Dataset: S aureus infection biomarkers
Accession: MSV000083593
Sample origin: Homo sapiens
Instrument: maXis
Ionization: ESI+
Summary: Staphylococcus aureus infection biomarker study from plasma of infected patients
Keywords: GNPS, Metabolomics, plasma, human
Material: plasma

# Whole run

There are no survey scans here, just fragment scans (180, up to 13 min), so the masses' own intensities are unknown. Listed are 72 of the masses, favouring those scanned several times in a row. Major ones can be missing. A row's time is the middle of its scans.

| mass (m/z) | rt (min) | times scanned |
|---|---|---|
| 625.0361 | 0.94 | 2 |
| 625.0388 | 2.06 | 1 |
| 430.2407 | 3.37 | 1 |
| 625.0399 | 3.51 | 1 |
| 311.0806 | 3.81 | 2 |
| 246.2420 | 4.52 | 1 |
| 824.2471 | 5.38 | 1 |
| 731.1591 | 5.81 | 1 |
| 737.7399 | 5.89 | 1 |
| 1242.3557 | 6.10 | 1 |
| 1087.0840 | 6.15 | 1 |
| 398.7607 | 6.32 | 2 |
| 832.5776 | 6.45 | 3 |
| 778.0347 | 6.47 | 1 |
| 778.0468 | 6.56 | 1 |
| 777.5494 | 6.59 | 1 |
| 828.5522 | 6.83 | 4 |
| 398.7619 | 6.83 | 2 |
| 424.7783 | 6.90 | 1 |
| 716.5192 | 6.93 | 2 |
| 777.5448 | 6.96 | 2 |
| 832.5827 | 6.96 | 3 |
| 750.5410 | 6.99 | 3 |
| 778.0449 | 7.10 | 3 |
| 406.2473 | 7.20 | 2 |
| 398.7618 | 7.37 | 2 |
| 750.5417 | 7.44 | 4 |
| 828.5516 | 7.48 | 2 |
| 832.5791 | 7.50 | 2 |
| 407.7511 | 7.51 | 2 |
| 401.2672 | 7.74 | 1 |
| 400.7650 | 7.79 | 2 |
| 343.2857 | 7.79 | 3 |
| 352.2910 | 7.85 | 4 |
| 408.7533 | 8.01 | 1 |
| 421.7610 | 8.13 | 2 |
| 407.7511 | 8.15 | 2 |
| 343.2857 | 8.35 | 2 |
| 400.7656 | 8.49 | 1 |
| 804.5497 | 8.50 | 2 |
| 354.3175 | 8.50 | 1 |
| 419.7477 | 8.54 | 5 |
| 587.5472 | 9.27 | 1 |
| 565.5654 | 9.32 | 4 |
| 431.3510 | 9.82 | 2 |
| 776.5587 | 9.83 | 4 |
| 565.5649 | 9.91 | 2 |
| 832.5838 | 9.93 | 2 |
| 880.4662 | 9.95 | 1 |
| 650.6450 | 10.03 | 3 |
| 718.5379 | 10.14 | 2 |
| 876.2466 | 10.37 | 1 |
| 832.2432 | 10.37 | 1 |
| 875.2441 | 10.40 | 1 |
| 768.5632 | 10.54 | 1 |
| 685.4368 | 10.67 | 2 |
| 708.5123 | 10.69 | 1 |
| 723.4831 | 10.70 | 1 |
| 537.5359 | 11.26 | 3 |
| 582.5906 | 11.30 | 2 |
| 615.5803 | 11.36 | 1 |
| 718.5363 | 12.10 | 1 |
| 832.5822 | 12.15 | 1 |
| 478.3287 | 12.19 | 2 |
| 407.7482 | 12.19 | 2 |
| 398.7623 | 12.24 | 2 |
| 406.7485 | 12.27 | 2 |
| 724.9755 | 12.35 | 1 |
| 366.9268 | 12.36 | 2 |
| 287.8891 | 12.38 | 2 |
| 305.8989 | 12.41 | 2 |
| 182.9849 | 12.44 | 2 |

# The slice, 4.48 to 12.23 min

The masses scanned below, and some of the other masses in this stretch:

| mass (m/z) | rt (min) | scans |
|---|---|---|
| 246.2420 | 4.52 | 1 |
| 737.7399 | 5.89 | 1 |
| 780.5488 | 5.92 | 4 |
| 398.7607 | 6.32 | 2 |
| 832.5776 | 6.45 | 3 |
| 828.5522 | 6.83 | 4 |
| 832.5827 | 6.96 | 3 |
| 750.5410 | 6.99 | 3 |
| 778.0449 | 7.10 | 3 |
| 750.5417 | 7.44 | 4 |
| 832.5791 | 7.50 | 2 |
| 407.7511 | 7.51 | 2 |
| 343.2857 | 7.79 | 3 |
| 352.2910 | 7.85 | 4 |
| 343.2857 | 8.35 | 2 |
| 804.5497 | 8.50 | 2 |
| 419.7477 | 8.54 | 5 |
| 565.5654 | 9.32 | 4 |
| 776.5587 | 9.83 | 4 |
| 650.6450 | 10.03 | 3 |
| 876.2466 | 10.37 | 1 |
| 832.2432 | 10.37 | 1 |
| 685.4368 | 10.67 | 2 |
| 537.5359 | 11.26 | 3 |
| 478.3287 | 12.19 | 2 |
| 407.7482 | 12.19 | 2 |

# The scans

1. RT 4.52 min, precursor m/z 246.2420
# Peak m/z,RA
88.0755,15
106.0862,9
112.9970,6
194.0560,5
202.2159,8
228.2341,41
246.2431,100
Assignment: Ion formula C14H32NO2+; adduct and structure open. This scan alone may not settle the call.

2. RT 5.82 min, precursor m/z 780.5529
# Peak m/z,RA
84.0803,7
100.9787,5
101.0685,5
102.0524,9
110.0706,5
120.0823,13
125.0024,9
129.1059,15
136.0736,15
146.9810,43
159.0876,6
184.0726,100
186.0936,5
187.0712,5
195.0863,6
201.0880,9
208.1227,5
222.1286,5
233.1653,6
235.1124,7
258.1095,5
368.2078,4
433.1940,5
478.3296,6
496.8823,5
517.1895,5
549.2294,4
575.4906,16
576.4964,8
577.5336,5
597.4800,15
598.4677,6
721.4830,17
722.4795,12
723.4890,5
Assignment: Likely formula C44H78NO8P ([M+H]+, ion C44H79NO8P+). Estimated probability 0.84. Class: Glycerophospholipids.
Peak formulas, by exact mass:
  84.0803 = C5H10N+
  136.0736 = C8H10NO+
  187.0712 = C5H16O5P+
  201.0880 = C6H18O5P+
  222.1286 = C16H16N+
  235.1124 = C17H15O+
  433.1940 = C20H34O8P+
  478.3296 = C24H49NO6P+
  576.4964 = C36H66NO4+
  721.4830 = C41H70O8P+ (loss of C3H9N)
  722.4795 = C40H69NO8P+ (loss of C4H10)

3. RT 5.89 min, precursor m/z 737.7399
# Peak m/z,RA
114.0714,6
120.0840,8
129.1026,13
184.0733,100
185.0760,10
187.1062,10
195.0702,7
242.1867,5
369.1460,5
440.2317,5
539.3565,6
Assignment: Ranked ion formulas (unconfirmed): C48H97O4+, score 0.22.

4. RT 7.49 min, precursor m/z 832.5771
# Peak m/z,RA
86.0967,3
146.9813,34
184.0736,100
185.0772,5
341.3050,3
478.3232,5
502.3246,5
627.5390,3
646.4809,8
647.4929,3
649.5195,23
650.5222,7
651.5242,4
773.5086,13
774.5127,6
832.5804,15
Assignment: Ion formula probably C46H84NNaO8P+. Estimated probability 0.61.
Peak formulas, by exact mass:
  146.9813 = C2H5NaO4P+
  773.5086 = C43H75NaO8P+ (loss of C3H9N)
  832.5804 = C46H84NNaO8P+ precursor

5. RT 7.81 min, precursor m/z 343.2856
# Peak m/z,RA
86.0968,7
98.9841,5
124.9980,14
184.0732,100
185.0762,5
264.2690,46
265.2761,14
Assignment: Low-mass fragments fit 86.0968 C5H12N+. Ranked ion formulas (unconfirmed): C21H35N4+, score 0.20.

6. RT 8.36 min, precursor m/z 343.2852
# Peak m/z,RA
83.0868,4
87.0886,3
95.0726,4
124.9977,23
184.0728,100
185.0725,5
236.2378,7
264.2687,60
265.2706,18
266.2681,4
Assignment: Ranked ion formulas (unconfirmed): C21H35N4+, score 0.11.

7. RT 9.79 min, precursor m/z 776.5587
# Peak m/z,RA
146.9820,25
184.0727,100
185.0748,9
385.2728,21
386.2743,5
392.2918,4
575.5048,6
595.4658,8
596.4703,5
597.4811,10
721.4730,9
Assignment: Ion formula probably C45H79NO7P+. Estimated probability 0.63. Class: Glycerophospholipids.
Peak formulas, by exact mass:
  146.9820 = C4H4O4P+
  575.5048 = C37H67O4+

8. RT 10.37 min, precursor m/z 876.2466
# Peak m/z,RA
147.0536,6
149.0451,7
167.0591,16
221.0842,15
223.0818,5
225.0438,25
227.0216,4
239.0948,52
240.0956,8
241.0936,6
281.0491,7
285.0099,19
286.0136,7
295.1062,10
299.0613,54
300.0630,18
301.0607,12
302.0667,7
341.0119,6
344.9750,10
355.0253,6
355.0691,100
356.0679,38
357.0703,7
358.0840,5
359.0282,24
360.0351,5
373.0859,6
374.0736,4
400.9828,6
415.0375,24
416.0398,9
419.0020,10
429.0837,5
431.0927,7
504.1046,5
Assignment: Reads as siloxane background ion. Estimated probability 0.95.

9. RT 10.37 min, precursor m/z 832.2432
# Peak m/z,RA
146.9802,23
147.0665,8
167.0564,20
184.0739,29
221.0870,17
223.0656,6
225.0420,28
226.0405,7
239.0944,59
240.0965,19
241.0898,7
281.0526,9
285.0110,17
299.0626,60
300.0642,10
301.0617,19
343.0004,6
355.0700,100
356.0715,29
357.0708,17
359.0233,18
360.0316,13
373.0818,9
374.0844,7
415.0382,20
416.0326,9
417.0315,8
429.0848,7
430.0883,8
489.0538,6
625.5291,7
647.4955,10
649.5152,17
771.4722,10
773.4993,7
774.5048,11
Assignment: Reads as siloxane background ion. Estimated probability 0.95.

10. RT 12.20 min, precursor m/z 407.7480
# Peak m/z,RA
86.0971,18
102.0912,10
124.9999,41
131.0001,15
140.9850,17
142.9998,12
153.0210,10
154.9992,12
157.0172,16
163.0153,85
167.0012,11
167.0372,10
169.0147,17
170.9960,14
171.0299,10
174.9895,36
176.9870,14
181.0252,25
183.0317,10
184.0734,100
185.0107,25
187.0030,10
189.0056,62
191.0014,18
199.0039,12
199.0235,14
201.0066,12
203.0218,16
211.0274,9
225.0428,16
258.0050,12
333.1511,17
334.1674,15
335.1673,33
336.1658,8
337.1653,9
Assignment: Low-mass fragments fit 86.0971 C5H12N+.

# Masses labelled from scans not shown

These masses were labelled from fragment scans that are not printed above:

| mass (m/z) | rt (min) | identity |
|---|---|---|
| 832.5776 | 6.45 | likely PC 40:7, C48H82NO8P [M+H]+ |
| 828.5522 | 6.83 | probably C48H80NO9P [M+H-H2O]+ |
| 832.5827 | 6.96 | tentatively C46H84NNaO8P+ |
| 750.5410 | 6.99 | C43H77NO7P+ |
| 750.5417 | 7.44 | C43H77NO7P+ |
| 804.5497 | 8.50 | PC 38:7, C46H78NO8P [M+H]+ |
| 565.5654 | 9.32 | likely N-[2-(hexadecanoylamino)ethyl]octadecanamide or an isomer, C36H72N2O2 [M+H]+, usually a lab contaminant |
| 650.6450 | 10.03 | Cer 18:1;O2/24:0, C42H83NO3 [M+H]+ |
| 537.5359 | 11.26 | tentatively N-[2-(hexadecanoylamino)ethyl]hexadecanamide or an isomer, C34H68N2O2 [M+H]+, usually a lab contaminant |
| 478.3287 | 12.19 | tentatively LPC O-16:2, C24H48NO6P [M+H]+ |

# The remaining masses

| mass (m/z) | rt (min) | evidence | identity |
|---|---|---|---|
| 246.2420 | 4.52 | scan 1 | probably C14H32NO2+ |
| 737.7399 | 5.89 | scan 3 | unassigned |
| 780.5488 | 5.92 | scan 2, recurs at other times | probably C44H78NO8P [M+H]+ (perhaps background, or a peak's tail) |
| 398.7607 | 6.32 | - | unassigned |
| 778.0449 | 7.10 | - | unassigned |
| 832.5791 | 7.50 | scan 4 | tentatively C46H84NNaO8P+ |
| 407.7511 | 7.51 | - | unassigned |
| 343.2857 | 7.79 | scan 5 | unassigned |
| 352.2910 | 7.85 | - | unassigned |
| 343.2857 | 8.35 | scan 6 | unassigned |
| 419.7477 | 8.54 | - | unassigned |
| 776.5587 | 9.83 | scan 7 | tentatively C45H79NO7P+ |
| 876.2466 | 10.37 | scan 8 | probably a siloxane background ion |
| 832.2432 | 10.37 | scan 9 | probably a siloxane background ion |
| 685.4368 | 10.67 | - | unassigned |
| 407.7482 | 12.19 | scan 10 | unassigned |